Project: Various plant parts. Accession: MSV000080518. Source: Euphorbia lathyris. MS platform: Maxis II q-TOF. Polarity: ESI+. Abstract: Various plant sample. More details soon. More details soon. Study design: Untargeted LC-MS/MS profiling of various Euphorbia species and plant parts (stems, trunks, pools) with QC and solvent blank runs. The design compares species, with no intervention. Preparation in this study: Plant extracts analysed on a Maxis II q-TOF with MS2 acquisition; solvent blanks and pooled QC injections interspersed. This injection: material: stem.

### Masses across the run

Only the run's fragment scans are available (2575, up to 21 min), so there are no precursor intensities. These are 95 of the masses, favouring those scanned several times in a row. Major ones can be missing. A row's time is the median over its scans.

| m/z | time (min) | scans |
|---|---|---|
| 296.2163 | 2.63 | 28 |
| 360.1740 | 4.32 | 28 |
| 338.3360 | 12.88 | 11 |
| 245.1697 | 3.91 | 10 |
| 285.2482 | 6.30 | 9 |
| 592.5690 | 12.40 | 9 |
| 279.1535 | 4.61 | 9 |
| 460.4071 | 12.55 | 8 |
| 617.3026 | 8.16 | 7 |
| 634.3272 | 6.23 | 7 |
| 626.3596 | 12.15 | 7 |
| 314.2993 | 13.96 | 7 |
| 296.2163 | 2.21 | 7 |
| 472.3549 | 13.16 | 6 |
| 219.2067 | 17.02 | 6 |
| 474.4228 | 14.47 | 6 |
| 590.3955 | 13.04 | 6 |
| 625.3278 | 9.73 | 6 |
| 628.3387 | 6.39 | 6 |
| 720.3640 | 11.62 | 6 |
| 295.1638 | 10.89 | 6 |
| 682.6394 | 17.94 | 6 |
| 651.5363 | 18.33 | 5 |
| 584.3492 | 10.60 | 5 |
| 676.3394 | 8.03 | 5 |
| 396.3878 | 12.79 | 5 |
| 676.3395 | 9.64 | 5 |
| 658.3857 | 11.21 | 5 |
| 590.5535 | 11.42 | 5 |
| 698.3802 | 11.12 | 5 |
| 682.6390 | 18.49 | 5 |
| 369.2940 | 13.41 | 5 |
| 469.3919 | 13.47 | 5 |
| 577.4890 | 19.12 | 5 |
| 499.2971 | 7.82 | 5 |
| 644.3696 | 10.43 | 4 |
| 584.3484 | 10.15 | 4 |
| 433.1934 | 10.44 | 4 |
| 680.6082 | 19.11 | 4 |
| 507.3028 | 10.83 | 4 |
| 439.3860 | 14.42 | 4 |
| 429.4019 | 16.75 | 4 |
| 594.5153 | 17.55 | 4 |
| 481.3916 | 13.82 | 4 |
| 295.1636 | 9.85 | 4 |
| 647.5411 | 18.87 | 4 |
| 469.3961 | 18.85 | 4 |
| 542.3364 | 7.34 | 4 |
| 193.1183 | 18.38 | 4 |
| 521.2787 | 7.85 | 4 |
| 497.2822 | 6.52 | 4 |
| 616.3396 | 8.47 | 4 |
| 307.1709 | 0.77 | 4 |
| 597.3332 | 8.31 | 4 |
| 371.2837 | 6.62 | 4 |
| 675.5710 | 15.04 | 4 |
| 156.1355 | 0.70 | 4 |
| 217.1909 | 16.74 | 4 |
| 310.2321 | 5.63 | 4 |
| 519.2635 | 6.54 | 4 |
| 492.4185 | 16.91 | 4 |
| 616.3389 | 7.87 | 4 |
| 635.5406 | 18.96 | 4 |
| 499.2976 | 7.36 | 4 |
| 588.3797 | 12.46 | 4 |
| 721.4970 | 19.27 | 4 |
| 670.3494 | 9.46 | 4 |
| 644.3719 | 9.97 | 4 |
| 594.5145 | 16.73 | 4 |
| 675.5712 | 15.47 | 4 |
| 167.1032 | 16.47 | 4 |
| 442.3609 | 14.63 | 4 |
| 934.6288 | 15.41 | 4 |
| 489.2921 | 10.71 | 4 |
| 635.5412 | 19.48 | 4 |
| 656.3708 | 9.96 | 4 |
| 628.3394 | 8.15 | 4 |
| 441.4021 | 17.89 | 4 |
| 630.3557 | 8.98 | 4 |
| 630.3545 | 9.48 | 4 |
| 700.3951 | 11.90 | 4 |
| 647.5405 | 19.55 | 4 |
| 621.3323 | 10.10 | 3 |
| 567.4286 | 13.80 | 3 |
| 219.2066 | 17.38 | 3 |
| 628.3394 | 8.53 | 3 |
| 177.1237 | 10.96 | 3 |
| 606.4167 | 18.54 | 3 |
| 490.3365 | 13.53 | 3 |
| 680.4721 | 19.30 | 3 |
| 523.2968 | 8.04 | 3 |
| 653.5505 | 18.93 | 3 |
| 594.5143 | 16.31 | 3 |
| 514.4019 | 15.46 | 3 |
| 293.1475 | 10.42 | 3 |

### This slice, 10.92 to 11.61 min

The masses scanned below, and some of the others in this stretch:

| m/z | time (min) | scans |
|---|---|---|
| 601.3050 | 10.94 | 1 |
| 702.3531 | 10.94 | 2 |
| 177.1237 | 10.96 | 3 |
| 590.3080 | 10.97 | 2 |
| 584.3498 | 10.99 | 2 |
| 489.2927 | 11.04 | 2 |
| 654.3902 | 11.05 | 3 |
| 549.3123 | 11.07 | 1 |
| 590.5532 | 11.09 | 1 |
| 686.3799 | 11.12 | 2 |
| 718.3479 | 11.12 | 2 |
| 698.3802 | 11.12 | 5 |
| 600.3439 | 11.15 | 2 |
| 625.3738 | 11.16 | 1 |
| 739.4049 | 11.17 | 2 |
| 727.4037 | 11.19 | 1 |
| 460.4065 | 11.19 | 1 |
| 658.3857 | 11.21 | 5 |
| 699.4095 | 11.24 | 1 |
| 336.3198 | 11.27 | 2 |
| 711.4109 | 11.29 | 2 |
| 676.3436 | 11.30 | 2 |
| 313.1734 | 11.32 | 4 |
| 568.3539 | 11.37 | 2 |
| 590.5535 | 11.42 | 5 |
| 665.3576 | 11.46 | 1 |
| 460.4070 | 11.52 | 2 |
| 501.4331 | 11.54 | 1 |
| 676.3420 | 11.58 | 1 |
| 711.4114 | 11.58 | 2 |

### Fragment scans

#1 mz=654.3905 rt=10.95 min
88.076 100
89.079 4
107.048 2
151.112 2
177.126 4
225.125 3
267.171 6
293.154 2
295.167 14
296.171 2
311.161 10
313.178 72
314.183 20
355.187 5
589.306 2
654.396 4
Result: Tentative composition C38H56NO8+. Estimated probability 0.51.
Assigned peaks:
m/z 88.076 C4H10NO+
m/z 177.126 C12H17O+
m/z 267.171 C19H23O+
m/z 295.167 C20H23O2+
m/z 311.161 C20H23O3+
m/z 313.178 C20H25O3+
m/z 355.187 C22H27O4+
m/z 654.396 C38H56NO8+ (precursor)

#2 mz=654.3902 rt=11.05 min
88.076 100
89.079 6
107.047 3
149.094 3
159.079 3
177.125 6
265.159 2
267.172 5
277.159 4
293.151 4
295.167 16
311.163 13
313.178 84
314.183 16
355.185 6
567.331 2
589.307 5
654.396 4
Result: Tentative composition C38H56NO8+. Estimated probability 0.51.
Assigned peaks:
m/z 88.076 C4H10NO+
m/z 267.172 C19H23O+
m/z 295.167 C20H23O2+
m/z 311.163 C20H23O3+
m/z 313.178 C20H25O3+
m/z 355.185 C22H27O4+
m/z 654.396 C38H56NO8+ (precursor)

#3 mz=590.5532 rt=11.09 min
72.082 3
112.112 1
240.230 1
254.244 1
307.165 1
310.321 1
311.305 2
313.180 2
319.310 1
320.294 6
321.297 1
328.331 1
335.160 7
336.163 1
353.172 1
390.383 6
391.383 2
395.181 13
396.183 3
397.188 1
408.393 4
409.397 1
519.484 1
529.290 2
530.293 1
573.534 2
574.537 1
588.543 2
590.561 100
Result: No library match. No confident formula. Low-mass fragments fit 112.112 C7H14N+, 72.082 C4H10N+.

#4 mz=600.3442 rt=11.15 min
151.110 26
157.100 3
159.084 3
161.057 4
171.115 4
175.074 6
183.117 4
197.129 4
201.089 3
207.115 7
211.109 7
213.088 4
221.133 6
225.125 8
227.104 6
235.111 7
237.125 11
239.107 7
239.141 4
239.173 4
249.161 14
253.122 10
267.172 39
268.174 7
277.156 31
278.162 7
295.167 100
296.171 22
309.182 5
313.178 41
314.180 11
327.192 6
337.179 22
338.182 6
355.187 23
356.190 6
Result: Likely formula C34H46O8 ([M+NH4]+, ion C34H50NO8+). Estimated probability 0.99.
Assigned peaks:
m/z 151.110 C10H15O+
m/z 175.074 C11H11O2+
m/z 207.115 C16H15+
m/z 211.109 C15H15O+
m/z 221.133 C17H17+
m/z 225.125 C16H17O+
m/z 227.104 C15H15O2+
m/z 235.111 C17H15O+
m/z 237.125 C17H17O+
m/z 239.107 C16H15O2+
m/z 239.141 C17H19O+
m/z 249.161 C19H21+
m/z 253.122 C17H17O2+
m/z 267.172 C19H23O+
m/z 277.156 C20H21O+
m/z 295.167 C20H23O2+
m/z 309.182 C21H25O2+
m/z 313.178 C20H25O3+
m/z 327.192 C21H27O3+
m/z 337.179 C22H25O3+
m/z 355.187 C22H27O4+

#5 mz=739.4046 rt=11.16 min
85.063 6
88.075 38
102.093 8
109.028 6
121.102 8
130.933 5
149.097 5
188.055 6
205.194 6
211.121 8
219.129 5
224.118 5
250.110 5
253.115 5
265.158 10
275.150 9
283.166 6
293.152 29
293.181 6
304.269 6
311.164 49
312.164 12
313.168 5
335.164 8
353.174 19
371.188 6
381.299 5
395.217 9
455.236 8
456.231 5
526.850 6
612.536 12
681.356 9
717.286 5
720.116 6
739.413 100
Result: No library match. No confident formula. Low-mass fragments fit 121.102 C9H13+, 102.093 C5H12NO+, 88.075 C4H10NO+.

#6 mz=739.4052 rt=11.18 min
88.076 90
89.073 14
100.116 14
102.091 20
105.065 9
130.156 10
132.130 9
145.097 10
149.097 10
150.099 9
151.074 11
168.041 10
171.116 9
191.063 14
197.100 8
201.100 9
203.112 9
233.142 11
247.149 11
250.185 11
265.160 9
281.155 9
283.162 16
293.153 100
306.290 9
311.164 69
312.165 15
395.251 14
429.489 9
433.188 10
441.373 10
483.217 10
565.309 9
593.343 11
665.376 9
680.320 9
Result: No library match. No confident formula. Losses from the precursor: C6H10O4 to 593.343. Low-mass fragments fit 88.076 C4H10NO+.

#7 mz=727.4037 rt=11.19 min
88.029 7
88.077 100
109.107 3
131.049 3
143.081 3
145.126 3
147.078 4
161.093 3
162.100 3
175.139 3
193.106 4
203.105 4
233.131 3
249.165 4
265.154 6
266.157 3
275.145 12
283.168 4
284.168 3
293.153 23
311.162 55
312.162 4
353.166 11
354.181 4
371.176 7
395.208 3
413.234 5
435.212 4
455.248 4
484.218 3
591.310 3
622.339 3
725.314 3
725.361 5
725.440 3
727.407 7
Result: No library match. No confident formula. Low-mass fragments fit 88.077 C4H10NO+.

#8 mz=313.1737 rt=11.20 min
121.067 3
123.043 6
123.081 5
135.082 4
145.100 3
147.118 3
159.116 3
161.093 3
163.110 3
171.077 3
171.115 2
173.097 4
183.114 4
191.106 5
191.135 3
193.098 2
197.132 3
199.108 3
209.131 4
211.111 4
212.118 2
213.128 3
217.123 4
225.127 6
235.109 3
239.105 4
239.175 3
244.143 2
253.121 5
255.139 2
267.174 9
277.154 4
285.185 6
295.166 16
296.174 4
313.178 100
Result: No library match. No confident formula. Losses from the precursor: 2 H2O to 277.154, C2H2O3 to 239.175.

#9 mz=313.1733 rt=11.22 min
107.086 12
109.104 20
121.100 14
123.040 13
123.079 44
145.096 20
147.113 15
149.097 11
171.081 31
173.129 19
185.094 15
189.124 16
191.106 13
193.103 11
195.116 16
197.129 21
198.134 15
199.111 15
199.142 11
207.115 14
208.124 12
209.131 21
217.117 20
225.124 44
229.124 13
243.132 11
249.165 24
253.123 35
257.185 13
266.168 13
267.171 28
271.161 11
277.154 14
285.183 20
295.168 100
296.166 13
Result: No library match. Formula candidates: C15H25N2O5+, score 0.25. Losses from the precursor: 2 H2O to 277.154, C2H2O to 271.161.

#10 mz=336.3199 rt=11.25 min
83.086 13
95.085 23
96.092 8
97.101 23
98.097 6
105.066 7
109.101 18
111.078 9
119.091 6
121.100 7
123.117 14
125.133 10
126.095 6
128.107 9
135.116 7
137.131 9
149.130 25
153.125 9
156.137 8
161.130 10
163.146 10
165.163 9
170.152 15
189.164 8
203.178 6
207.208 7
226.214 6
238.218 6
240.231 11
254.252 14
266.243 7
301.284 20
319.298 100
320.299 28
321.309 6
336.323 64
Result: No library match. No confident formula. Losses from the precursor: H2O + NH3 to 301.284. Low-mass fragments fit 125.133 C9H17+, 98.097 C6H12N+, 97.101 C7H13+, 83.086 C6H11+.

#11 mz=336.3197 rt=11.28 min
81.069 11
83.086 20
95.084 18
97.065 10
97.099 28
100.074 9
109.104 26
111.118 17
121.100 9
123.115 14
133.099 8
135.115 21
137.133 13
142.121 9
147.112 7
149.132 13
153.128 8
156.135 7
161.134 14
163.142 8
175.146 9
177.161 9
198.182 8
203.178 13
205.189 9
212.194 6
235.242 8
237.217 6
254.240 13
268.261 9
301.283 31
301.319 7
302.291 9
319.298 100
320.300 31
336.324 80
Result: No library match. No confident formula. Losses from the precursor: H2O + NH3 to 301.283. Low-mass fragments fit 163.142 C7H19N2O2+, 111.118 C8H15+, 97.099 C7H13+, 83.086 C6H11+.

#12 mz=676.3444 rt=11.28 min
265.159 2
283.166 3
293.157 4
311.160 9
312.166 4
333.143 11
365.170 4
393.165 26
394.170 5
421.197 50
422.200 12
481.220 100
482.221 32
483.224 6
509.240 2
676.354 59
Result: Likely formula C39H46O9 ([M+NH4]+, ion C39H50NO9+). This scan alone may not settle the call. Estimated probability 0.74.
Assigned peaks:
m/z 311.160 C20H23O3+
m/z 393.165 C24H25O5+
m/z 421.197 C26H29O5+
m/z 481.220 C28H33O7+
m/z 676.354 C39H50NO9+ (precursor)

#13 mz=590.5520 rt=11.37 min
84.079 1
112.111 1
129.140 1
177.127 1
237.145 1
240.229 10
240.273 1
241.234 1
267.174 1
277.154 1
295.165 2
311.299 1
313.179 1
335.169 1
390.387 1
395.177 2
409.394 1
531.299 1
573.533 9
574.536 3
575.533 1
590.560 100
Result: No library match. No confident formula. Low-mass fragments fit 129.140 C7H17N2+, 112.111 C7H14N+, 84.079 C5H10N+.

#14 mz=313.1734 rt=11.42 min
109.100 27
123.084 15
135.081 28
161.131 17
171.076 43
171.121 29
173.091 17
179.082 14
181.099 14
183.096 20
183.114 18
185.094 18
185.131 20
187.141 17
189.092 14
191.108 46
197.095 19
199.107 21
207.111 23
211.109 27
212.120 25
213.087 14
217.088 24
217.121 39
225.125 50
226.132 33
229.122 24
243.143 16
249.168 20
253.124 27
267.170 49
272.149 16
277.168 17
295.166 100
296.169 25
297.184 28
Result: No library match. Formula candidates: C15H25N2O5+, score 0.57. Top candidate: [M+H]+ of C15H24N2O5. Assuming C15H25N2O5+: fragment formulas: 295.166 C15H23N2O4+, 272.149 C13H22NO5+, 267.170 C14H23N2O3+, 225.125 C11H17N2O3+, 217.121 C14H17O2+, 213.087 C9H13N2O4+, 211.109 C10H15N2O3+, 207.111 C11H15N2O2+, 199.107 C9H15N2O3+, 197.095 C14H13O+, 191.108 C12H15O2+, 189.092 C12H13O2+, 185.131 C14H17+, 185.094 C13H13O+, 183.114 C9H15N2O2+, 183.096 C5H15N2O5+, 181.099 C14H13+, 179.082 C9H11N2O2+, 173.091 C7H13N2O3+, 171.076 C7H11N2O3+, 161.131 C12H17+, 135.081 C9H11O+, 109.100 C8H13+. Losses from the precursor: CH2O2 to 267.170.

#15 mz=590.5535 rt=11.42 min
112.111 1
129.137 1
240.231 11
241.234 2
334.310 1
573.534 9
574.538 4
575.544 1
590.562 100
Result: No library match. No confident formula. Low-mass fragments fit 129.137 C7H17N2+, 112.111 C7H14N+.

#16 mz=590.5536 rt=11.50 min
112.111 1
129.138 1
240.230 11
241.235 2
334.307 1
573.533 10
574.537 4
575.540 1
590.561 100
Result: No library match. No confident formula. Low-mass fragments fit 129.138 C7H17N2+, 112.111 C7H14N+.

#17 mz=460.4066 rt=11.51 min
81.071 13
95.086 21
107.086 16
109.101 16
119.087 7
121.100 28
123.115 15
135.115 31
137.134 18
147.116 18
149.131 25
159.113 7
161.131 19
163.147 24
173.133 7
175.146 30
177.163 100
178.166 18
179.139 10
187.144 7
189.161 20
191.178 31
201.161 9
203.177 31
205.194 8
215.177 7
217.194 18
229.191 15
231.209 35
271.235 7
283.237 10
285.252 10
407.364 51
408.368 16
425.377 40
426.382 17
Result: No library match. No confident formula. Low-mass fragments fit 137.134 C10H17+, 95.086 C7H11+, 81.071 C6H9+.

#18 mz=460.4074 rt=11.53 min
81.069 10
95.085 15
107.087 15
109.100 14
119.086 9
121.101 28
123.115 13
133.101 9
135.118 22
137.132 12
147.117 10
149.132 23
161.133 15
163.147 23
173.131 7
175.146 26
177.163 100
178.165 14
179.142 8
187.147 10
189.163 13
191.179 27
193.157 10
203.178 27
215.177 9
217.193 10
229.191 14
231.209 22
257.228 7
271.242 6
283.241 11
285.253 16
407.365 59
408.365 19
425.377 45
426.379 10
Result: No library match. No confident formula. Low-mass fragments fit 135.118 C10H15+, 107.087 C8H11+.

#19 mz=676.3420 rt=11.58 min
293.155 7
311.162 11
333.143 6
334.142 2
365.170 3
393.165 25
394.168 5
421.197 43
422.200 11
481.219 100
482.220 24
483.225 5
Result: Likely formula C39H46O9 ([M+NH4]+, ion C39H50NO9+). This scan alone may not settle the call. Estimated probability 0.80.
Assigned peaks:
m/z 293.155 C20H21O2+
m/z 311.162 C20H23O3+
m/z 393.165 C24H25O5+
m/z 421.197 C26H29O5+
m/z 481.219 C28H33O7+

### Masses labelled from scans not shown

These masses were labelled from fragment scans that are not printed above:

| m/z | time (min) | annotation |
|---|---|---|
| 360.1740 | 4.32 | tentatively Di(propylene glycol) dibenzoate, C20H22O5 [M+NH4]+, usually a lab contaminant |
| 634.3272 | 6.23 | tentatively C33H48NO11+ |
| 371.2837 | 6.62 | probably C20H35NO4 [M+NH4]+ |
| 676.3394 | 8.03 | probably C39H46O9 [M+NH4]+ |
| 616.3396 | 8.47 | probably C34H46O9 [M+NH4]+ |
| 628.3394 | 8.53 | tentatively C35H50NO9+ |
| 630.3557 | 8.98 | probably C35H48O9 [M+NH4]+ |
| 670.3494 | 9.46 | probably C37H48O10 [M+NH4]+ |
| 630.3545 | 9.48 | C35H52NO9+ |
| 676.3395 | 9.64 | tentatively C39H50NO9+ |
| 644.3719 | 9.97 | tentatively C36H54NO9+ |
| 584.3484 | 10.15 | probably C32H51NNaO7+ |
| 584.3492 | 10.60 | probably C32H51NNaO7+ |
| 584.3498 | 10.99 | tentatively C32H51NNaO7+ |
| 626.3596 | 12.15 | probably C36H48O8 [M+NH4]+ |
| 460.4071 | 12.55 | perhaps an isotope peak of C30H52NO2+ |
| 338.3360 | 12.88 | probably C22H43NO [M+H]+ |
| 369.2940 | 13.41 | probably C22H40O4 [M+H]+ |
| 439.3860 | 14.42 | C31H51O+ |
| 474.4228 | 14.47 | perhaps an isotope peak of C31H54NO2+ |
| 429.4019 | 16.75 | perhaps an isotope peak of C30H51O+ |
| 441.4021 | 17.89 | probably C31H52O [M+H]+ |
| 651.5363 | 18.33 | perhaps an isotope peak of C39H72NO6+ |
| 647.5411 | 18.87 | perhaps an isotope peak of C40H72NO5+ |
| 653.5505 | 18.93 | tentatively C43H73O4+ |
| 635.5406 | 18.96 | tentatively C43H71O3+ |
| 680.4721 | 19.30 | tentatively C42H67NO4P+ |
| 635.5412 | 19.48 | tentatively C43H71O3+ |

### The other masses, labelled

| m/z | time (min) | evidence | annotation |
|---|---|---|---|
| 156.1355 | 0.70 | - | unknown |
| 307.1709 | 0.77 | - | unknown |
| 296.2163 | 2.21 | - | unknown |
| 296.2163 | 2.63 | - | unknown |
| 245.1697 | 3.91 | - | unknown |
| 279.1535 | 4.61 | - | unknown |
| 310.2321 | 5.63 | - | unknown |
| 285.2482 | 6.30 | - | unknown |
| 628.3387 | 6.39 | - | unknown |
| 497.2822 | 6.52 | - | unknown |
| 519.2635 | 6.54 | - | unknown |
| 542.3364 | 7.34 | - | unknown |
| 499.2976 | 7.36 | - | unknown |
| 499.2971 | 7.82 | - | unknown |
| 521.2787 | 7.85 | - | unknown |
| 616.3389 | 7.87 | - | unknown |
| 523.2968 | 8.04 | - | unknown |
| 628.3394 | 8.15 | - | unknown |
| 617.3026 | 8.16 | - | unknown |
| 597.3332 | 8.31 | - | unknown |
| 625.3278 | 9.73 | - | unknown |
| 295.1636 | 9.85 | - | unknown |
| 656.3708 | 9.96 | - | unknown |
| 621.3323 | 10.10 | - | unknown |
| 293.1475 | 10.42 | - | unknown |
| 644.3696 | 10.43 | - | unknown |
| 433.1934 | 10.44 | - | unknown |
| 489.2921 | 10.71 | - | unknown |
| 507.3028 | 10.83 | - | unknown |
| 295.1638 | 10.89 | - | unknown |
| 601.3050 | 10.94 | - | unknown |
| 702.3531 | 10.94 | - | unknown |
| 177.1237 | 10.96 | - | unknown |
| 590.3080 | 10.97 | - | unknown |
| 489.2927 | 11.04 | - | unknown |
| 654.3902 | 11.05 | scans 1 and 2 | tentatively C38H56NO8+ |
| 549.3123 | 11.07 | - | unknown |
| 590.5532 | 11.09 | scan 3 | unknown |
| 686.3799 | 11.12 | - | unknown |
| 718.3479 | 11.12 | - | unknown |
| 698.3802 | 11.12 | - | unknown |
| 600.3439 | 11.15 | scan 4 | probably C34H46O8 [M+NH4]+ |
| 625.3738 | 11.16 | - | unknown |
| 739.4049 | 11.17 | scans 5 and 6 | unknown |
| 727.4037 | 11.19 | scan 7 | unknown |
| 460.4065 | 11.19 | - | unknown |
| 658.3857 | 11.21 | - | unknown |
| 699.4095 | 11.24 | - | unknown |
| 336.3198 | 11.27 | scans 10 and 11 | unknown |
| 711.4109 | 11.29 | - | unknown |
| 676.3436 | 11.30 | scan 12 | probably C39H46O9 [M+NH4]+ |
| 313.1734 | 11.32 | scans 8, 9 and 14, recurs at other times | unknown (perhaps background, or a peak's tail) |
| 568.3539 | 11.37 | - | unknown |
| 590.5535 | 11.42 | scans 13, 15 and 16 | unknown |
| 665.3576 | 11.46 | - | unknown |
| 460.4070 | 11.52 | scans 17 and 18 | unknown |
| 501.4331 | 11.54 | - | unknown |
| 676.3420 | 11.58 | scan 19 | probably C39H46O9 [M+NH4]+ |
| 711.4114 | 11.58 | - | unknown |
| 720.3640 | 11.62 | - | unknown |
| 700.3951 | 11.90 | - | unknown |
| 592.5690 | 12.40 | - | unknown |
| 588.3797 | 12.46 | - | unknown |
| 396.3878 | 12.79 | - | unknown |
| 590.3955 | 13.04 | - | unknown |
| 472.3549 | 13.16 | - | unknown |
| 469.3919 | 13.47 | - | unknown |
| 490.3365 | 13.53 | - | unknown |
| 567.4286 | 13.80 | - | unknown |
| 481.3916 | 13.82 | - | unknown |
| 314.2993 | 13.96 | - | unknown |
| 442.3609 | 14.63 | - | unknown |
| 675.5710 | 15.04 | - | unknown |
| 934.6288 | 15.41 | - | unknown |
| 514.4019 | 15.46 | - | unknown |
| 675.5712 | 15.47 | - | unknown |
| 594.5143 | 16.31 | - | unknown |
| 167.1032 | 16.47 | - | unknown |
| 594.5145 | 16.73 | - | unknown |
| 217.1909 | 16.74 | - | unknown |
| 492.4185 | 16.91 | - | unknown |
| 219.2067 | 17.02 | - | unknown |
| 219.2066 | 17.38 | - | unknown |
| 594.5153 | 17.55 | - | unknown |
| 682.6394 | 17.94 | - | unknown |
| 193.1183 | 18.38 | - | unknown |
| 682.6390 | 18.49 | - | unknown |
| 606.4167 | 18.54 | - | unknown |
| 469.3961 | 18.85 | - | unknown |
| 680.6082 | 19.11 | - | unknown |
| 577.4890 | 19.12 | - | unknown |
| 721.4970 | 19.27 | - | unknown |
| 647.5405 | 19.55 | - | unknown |